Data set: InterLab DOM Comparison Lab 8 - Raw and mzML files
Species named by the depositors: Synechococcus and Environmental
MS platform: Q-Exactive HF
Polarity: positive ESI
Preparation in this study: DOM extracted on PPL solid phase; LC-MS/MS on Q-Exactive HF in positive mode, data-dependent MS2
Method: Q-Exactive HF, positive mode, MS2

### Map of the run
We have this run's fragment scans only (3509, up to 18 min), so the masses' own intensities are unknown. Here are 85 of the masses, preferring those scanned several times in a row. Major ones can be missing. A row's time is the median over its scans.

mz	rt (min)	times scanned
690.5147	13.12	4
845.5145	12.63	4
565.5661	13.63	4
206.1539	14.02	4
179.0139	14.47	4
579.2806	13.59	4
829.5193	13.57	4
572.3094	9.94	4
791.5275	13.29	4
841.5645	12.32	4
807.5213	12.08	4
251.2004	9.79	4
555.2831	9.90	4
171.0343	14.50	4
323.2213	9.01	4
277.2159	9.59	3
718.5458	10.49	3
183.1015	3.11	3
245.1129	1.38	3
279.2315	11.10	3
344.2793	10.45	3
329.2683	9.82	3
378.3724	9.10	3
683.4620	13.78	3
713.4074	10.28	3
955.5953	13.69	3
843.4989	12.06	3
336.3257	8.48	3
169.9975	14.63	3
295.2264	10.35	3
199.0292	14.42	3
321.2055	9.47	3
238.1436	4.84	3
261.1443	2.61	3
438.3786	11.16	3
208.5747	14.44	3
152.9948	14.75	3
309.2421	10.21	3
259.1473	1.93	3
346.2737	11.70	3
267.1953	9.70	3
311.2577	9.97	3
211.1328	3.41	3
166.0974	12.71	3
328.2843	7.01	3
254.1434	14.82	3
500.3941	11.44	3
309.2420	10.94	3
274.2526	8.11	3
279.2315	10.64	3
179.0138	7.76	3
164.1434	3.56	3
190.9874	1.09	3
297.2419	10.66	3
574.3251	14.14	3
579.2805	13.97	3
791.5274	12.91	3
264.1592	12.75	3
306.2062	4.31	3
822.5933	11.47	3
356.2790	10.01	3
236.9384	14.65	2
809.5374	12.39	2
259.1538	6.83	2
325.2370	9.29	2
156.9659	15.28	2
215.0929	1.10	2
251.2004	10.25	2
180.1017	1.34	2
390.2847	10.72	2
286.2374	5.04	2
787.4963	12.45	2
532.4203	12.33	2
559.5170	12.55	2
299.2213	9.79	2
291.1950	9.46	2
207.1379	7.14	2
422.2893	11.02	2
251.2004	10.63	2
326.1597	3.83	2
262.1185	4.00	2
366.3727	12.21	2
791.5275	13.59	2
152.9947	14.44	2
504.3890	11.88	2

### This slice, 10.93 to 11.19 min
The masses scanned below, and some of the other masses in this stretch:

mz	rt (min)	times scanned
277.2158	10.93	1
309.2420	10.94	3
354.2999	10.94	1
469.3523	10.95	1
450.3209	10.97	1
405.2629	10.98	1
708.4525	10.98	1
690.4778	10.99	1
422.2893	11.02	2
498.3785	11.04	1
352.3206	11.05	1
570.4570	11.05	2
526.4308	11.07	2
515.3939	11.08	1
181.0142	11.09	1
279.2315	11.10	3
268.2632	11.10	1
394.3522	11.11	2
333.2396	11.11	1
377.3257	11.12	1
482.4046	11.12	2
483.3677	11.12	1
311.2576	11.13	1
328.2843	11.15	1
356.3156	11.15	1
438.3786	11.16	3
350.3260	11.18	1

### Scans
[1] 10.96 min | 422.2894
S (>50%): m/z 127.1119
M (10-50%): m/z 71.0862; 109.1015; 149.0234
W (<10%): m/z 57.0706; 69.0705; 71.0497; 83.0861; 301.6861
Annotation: Composition C24H40NO5+; not identified further. Confidence 0.94.
Ranked candidates for C24H36O5 [M+NH4]+:
- CCCCC(CC)COC(=O)c1ccccc1C(=O)OCC(CC)CCC(C)=O (in silico) (11%)
- other (89%)
Assigned peaks:
- 57.0706 C4H9+
- 71.0862 C5H11+
- 109.1015 C8H13+
- 127.1119 C8H15O+
- 149.0234 C8H5O3+

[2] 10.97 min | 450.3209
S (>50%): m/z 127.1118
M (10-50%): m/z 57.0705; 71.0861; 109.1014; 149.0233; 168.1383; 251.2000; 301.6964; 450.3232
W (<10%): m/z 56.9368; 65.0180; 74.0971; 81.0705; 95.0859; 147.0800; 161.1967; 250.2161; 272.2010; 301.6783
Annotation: Ion C26H44NO5+, likely [M+NH4]+ of C26H40O5; structure open. Confidence 0.73.
Assigned peaks:
- 57.0705 C4H9+
- 71.0861 C5H11+
- 81.0705 C6H9+
- 95.0859 C7H11+
- 109.1014 C8H13+
- 127.1118 C8H15O+
- 147.0800 C10H11O+
- 149.0233 C8H5O3+
- 168.1383 C10H18NO+
- 250.2161 C16H28NO+
- 272.2010 C18H26NO+
- 450.3232 C26H44NO5+ (precursor)

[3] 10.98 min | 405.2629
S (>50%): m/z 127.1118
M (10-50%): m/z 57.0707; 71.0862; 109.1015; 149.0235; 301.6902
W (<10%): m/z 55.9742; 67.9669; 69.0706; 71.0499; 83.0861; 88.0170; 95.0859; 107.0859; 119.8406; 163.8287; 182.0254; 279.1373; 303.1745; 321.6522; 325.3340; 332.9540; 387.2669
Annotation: Ion C24H37O5+, likely [M+H]+ of C24H36O5; structure open. Confidence 0.93. Likely class: Benzene and substituted derivatives.
Assigned peaks:
- 57.0707 C4H9+
- 69.0706 C5H9+
- 71.0499 C4H7O+
- 71.0862 C5H11+
- 83.0861 C6H11+
- 95.0859 C7H11+
- 107.0859 C8H11+
- 109.1015 C8H13+
- 127.1118 C8H15O+
- 149.0235 C8H5O3+
- 303.1745 C22H23O+

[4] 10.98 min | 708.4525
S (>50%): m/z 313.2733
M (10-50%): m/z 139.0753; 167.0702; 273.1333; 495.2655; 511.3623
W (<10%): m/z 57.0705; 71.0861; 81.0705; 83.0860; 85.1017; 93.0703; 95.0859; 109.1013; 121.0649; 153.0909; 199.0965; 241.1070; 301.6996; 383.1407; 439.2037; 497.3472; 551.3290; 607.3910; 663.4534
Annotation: Ion C35H66NO13+, likely [M+NH4]+ of C35H62O13; structure open. Confidence 0.96.
Assigned peaks:
- 57.0705 C4H9+
- 95.0859 C7H11+
- 139.0753 C8H11O2+
- 167.0702 C9H11O3+
- 199.0965 C10H15O4+
- 241.1070 C12H17O5+
- 273.1333 C13H21O6+
- 313.2733 C19H37O3+
- 497.3472 C28H49O7+

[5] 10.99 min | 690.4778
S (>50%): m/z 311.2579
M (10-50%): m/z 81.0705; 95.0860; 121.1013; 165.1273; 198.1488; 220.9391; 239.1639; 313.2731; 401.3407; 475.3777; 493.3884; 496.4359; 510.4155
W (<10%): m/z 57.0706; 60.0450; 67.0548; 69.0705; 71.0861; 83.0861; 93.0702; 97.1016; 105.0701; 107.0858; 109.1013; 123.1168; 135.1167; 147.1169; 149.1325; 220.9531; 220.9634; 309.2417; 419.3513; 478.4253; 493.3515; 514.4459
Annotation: Precursor loses C6H12O6 to 510.4155. By mass alone: 165.1273 C11H17O+, 147.1169 C11H15+, 123.1168 C9H15+, 121.1013 C9H13+, 109.1013 C8H13+, 105.0701 C8H9+, 97.1016 C7H13+, 95.0860 C7H11+, 93.0702 C7H9+, 83.0861 C6H11+, 81.0705 C6H9+, 67.0548 C5H7+. No formula scored well. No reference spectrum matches.

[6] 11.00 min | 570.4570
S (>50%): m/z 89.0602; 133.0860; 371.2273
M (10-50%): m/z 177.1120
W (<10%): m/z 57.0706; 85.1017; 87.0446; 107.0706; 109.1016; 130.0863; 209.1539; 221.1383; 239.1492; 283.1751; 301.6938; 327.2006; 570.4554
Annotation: Ion C29H64NO9+, likely [M+NH4]+ of C29H60O9; structure open. Confidence 0.95. Likely class: Organooxygen compounds.
Ranked candidates for C29H60O9 [M+NH4]+:
- CCCCCCCCCCCC(C)OCCOCCOCCOCCOCCOCCOCCOCCO (26%)
- CCCCCCCCCCCCCOCCOCCOCCOCCOCCOCCOCCOCCO (14%)
- CCCCCCCCCCC(CC)OCCOCCOCCOCCOCCOCCOCCOCCO (in silico) (4%)
- CCCCCCC(CCCCCC)OCCOCCOCCOCCOCCOCCOCCOCCO (in silico) (3%)
- other (53%)
Assigned peaks:
- 87.0446 C4H7O2+
- 89.0602 C4H9O2+
- 133.0860 C6H13O3+
- 177.1120 C8H17O4+
- 221.1383 C10H21O5+
- 283.1751 C12H27O7+
- 371.2273 C16H35O9+
- 570.4554 C29H64NO9+ (precursor)

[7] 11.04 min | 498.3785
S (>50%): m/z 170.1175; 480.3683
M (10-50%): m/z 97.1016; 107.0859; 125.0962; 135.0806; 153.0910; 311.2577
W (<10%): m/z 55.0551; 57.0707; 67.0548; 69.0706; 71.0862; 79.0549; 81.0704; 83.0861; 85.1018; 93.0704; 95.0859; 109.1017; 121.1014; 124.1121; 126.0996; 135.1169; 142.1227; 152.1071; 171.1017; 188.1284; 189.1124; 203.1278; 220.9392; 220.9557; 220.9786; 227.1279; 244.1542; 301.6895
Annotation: Ion C28H52NO6+, likely [M+H]+ of C28H51NO6; structure open. Confidence 0.99. Likely class: Glycerolipids.
Ranked candidates for C28H51NO6 [M+H]+:
- CCCCCCC=CCCCCCCCC(=O)OC(CO)COC(=O)CCCCCCCC(N)=O (in silico) (9%)
- CCCCCCC=CCCCCCCCC(=O)OCC(O)COC(=O)CCCCCCCC(N)=O (in silico) (4%)
- other (87%)
Assigned peaks:
- 55.0551 C4H7+
- 67.0548 C5H7+
- 81.0704 C6H9+
- 83.0861 C6H11+
- 95.0859 C7H11+
- 97.1016 C7H13+
- 107.0859 C8H11+
- 109.1017 C8H13+
- 124.1121 C8H14N+
- 125.0962 C8H13O+
- 135.0806 C9H11O+
- 142.1227 C8H16NO+
- 152.1071 C9H14NO+
- 153.0910 C9H13O2+
- 170.1175 C9H16NO2+
- 188.1284 C9H18NO3+
- 189.1124 C9H17O4+
- 203.1278 C10H19O4+
- 227.1279 C12H19O4+
- 244.1542 C12H22NO4+
- 311.2577 C19H35O3+
- 480.3683 C28H50NO5+

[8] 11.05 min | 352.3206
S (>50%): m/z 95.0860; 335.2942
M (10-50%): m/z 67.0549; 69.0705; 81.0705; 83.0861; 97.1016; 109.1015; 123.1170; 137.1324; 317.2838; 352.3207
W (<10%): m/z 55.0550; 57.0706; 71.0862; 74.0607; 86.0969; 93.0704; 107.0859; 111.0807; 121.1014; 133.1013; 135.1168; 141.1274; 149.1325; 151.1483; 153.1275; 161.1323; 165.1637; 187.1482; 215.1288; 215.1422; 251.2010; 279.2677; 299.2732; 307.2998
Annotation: Tentatively the lipid FA 22:3 (C22H38O2, [M+NH4]+). Confidence 0.50.
Assigned peaks:
- 55.0550 C4H7+
- 57.0706 C4H9+
- 67.0549 C5H7+
- 69.0705 C5H9+
- 71.0862 C5H11+
- 81.0705 C6H9+
- 83.0861 C6H11+
- 93.0704 C7H9+
- 95.0860 C7H11+
- 97.1016 C7H13+
- 107.0859 C8H11+
- 109.1015 C8H13+
- 111.0807 C7H11O+
- 121.1014 C9H13+
- 123.1170 C9H15+
- 135.1168 C10H15+
- 137.1324 C10H17+
- 141.1274 C9H17O+
- 149.1325 C11H17+
- 153.1275 C10H17O+
- 161.1323 C12H17+
- 299.2732 C22H35+
- 307.2998 C21H39O+
- 317.2838 C22H37O+
- 335.2942 C22H39O2+
- 352.3207 C22H42NO2+ (precursor)

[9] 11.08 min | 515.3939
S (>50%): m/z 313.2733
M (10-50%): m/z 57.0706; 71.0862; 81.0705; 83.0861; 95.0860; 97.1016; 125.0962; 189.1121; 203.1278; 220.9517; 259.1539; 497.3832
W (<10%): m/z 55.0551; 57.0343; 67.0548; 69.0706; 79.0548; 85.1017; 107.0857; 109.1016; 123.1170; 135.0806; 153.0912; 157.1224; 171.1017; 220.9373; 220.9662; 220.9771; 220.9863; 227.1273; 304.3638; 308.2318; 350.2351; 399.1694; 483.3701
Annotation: Ion C29H55O7+, likely [M+H]+ of C29H54O7; structure open. Confidence 0.99. Likely class: Glycerolipids.
Ranked candidates for C29H54O7 [M+H]+:
- CCCCCCCCCCCCCCCC(=O)OCC(CO)OC(=O)CCCCCCCC(=O)OC (in silico) (6%)
- CCCCCCCCCCCCCCCC(=O)OC(CO)COC(=O)CCCCCCCC(=O)OC (in silico) (5%)
- other (89%)
Assigned peaks:
- 55.0551 C4H7+
- 57.0706 C4H9+
- 67.0548 C5H7+
- 69.0706 C5H9+
- 71.0862 C5H11+
- 81.0705 C6H9+
- 83.0861 C6H11+
- 85.1017 C6H13+
- 95.0860 C7H11+
- 97.1016 C7H13+
- 107.0857 C8H11+
- 109.1016 C8H13+
- 125.0962 C8H13O+
- 135.0806 C9H11O+
- 153.0912 C9H13O2+
- 189.1121 C9H17O4+
- 203.1278 C10H19O4+
- 227.1273 C12H19O4+
- 259.1539 C13H23O5+
- 313.2733 C19H37O3+
- 497.3832 C29H53O6+

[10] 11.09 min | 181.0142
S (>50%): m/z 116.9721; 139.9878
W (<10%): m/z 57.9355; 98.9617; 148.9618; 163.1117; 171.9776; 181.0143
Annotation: Likely inorganic or metal-containing ion. Confidence 0.80.

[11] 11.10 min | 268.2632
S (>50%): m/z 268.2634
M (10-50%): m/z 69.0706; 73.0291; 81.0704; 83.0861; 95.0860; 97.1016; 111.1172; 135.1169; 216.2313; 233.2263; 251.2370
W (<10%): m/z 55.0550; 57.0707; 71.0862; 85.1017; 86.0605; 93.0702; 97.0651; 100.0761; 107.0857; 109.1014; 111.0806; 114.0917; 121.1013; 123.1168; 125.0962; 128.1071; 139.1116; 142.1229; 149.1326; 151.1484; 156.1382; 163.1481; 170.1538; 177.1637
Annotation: Composition C17H34NO+; not identified further. Confidence 1.00.
Assigned peaks:
- 55.0550 C4H7+
- 57.0707 C4H9+
- 69.0706 C5H9+
- 71.0862 C5H11+
- 81.0704 C6H9+
- 83.0861 C6H11+
- 85.1017 C6H13+
- 86.0605 C4H8NO+
- 93.0702 C7H9+
- 95.0860 C7H11+
- 97.0651 C6H9O+
- 97.1016 C7H13+
- 100.0761 C5H10NO+
- 107.0857 C8H11+
- 109.1014 C8H13+
- 111.0806 C7H11O+
- 111.1172 C8H15+
- 114.0917 C6H12NO+
- 121.1013 C9H13+
- 123.1168 C9H15+
- 125.0962 C8H13O+
- 128.1071 C7H14NO+
- 135.1169 C10H15+
- 139.1116 C9H15O+
- 142.1229 C8H16NO+
- 151.1484 C11H19+
- 156.1382 C9H18NO+
- 170.1538 C10H20NO+
- 233.2263 C17H29+
- 251.2370 C17H31O+
- 268.2634 C17H34NO+ (precursor)

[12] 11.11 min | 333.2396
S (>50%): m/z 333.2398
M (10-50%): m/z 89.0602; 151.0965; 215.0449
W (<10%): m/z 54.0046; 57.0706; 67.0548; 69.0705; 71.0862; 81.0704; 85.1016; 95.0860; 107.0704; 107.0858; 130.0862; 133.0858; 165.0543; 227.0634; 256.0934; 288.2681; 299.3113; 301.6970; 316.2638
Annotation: By mass alone: 151.0965 C6H15O4+, 133.0858 C6H13O3+, 130.0862 C6H12NO2+, 89.0602 C4H9O2+, 85.1016 C6H13+. Possible markers: 89.0602 (polyethylene glycol unit). No formula scored well. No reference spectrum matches.

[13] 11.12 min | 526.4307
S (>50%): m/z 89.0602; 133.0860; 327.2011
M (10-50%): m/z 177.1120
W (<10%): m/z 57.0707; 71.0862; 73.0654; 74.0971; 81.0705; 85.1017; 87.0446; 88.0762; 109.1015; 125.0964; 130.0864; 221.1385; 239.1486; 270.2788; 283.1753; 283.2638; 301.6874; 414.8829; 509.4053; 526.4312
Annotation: Ion C27H60NO8+, likely [M+NH4]+ of C27H56O8; structure open. Confidence 0.97. Likely class: Organooxygen compounds.
Ranked candidates for C27H56O8 [M+NH4]+:
- CCCCCCCCCCCCCOCCOCCOCCOCCOCCOCCOCCO (19%)
- CCCCCCCCCCCC(C)OCCOCCOCCOCCOCCOCCOCCO (in silico) (10%)
- other (71%)
Assigned peaks:
- 57.0707 C4H9+
- 71.0862 C5H11+
- 85.1017 C6H13+
- 87.0446 C4H7O2+
- 239.1486 C10H23O6+
- 270.2788 C17H36NO+
- 283.2638 C18H35O2+
- 327.2011 C14H31O8+
- 509.4053 C27H57O8+
- 526.4312 C27H60NO8+ (precursor)

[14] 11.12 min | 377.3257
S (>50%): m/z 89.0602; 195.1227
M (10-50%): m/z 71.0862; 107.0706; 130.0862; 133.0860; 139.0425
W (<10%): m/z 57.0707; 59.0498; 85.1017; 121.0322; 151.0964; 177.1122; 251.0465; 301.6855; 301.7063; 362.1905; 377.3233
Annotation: [M+H]+ of C21H44O5; a weak lead is 2-[2-[2-(2-tridecoxyethoxy)ethoxy]ethoxy]ethanol, CCCCCCCCCCCCCOCCOCCOCCOCCO or something close to it. Confidence 0.57. Likely class: Organooxygen compounds.
Assigned peaks:
- 57.0707 C4H9+
- 71.0862 C5H11+
- 85.1017 C6H13+
- 107.0706 C4H11O3+
- 151.0964 C6H15O4+
- 195.1227 C8H19O5+
- 377.3233 C21H45O5+ (precursor)

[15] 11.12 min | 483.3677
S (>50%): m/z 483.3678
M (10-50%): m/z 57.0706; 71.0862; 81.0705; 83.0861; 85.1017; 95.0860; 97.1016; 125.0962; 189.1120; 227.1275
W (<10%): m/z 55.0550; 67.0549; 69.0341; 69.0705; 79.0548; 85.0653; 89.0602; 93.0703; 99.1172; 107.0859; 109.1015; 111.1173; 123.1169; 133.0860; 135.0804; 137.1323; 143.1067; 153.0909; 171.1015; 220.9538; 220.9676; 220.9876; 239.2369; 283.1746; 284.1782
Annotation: Ion formula probably C28H51O6+. This ion alone may not settle the call. Confidence 0.84.
Assigned peaks:
- 55.0550 C4H7+
- 57.0706 C4H9+
- 67.0549 C5H7+
- 69.0341 C4H5O+
- 69.0705 C5H9+
- 71.0862 C5H11+
- 79.0548 C6H7+
- 81.0705 C6H9+
- 83.0861 C6H11+
- 85.1017 C6H13+
- 93.0703 C7H9+
- 95.0860 C7H11+
- 97.1016 C7H13+
- 107.0859 C8H11+
- 109.1015 C8H13+
- 123.1169 C9H15+
- 125.0962 C8H13O+
- 135.0804 C9H11O+
- 143.1067 C8H15O2+
- 153.0909 C9H13O2+
- 171.1015 C9H15O3+
- 189.1120 C9H17O4+
- 227.1275 C12H19O4+
- 239.2369 C16H31O+
- 483.3678 C28H51O6+ (precursor)

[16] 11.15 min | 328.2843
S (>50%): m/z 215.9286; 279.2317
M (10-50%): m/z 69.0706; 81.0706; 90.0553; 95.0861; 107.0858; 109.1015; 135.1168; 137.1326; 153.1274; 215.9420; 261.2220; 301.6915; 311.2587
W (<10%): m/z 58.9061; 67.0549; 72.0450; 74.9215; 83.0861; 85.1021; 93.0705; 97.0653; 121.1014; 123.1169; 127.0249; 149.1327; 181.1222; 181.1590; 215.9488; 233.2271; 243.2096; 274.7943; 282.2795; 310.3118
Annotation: Tentatively the lipid FA 18:2;O methyl ester (C19H34O3, [M+NH4]+). Confidence 0.70.
Assigned peaks:
- 67.0549 C5H7+
- 69.0706 C5H9+
- 81.0706 C6H9+
- 83.0861 C6H11+
- 85.1021 C6H13+
- 93.0705 C7H9+
- 95.0861 C7H11+
- 97.0653 C6H9O+
- 107.0858 C8H11+
- 109.1015 C8H13+
- 121.1014 C9H13+
- 123.1169 C9H15+
- 135.1168 C10H15+
- 137.1326 C10H17+
- 149.1327 C11H17+
- 153.1274 C10H17O+
- 181.1590 C12H21O+
- 233.2271 C17H29+
- 261.2220 C18H29O+
- 279.2317 C18H31O2+
- 282.2795 C18H36NO+
- 311.2587 C19H35O3+

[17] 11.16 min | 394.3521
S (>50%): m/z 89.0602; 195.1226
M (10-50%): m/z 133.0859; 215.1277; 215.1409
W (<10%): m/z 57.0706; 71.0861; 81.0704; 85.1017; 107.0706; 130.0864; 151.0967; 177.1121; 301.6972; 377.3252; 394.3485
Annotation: Appears at about the same time as scan 14, and the two masses fit one molecule, C21H44O5, as [M+H]+ there and [M+NH4]+ here. The ion is then C21H48NO5+.
Ranked candidates for C21H44O5 [M+NH4]+:
- 2-[2-[2-(2-tridecoxyethoxy)ethoxy]ethoxy]ethanol, CCCCCCCCCCCCCOCCOCCOCCOCCO (13%)
- 2-[2-[2-(2-tridecan-7-yloxyethoxy)ethoxy]ethoxy]ethanol, CCCCCCC(CCCCCC)OCCOCCOCCOCCO (6%)
- CCCCCCCCCCCC(C)OCCOCCOCCOCCO (in silico) (4%)
- other (77%)
Assigned peaks:
- 57.0706 C4H9+
- 71.0861 C5H11+
- 85.1017 C6H13+
- 107.0706 C4H11O3+
- 151.0967 C6H15O4+
- 195.1226 C8H19O5+

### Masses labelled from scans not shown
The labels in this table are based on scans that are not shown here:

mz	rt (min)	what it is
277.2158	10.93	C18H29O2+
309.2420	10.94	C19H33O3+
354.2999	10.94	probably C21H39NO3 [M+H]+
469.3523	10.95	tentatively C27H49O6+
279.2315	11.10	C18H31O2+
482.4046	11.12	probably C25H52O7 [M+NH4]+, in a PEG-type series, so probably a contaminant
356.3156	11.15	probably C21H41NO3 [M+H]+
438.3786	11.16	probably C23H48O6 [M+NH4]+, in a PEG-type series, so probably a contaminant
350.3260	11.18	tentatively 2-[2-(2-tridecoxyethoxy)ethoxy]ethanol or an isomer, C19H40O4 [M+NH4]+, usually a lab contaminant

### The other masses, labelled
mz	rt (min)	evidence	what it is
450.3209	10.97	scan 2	probably C26H40O5 [M+NH4]+
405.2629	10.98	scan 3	probably C24H36O5 [M+H]+
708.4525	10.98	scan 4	probably C35H62O13 [M+NH4]+
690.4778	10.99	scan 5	unknown
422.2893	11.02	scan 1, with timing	probably [M+NH4]+ of the molecule that gives 405.2629 (C24H36O5)
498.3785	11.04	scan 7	probably C28H51NO6 [M+H]+
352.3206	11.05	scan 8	tentatively FA 22:3, C22H38O2 [M+NH4]+
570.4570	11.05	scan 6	probably C29H60O9 [M+NH4]+, in a PEG-type series, so probably a contaminant
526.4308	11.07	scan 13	probably C27H56O8 [M+NH4]+, in a PEG-type series, so probably a contaminant
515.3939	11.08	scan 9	probably C29H54O7 [M+H]+
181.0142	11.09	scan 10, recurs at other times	probably an inorganic or metal-containing ion (perhaps background, or a peak's tail)
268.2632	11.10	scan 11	C17H34NO+
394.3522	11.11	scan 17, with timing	probably [M+NH4]+ of the molecule that gives 377.3257 (C21H44O5), usually a lab contaminant
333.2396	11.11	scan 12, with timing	probably [M+Na]+ of the molecule that gives 328.2843 (tentatively FA 18:2;O methyl ester)
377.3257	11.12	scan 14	tentatively 2-[2-[2-(2-tridecoxyethoxy)ethoxy]ethoxy]ethanol or an isomer, C21H44O5 [M+H]+, usually a lab contaminant
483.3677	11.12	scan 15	tentatively C28H51O6+
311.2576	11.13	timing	probably [M+H]+ of the molecule that gives 328.2843 (tentatively FA 18:2;O methyl ester)
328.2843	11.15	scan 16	tentatively FA 18:2;O methyl ester, C19H34O3 [M+NH4]+

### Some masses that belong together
- At 10.98 min, 2 masses probably come from one molecule, C24H36O5: 405.2629 [M+H]+ and 422.2893 [M+NH4]+.
- At 11.12 min, 2 masses probably come from one molecule, tentatively 2-[2-[2-(2-tridecoxyethoxy)ethoxy]ethoxy]ethanol or an isomer (C21H44O5), usually a lab contaminant: 377.3257 [M+H]+ and 394.3522 [M+NH4]+.
- At 11.15 min, 3 masses probably come from one molecule, tentatively FA 18:2;O methyl ester (C19H34O3): 328.2843 [M+NH4]+, 311.2576 [M+H]+ and 333.2396 [M+Na]+.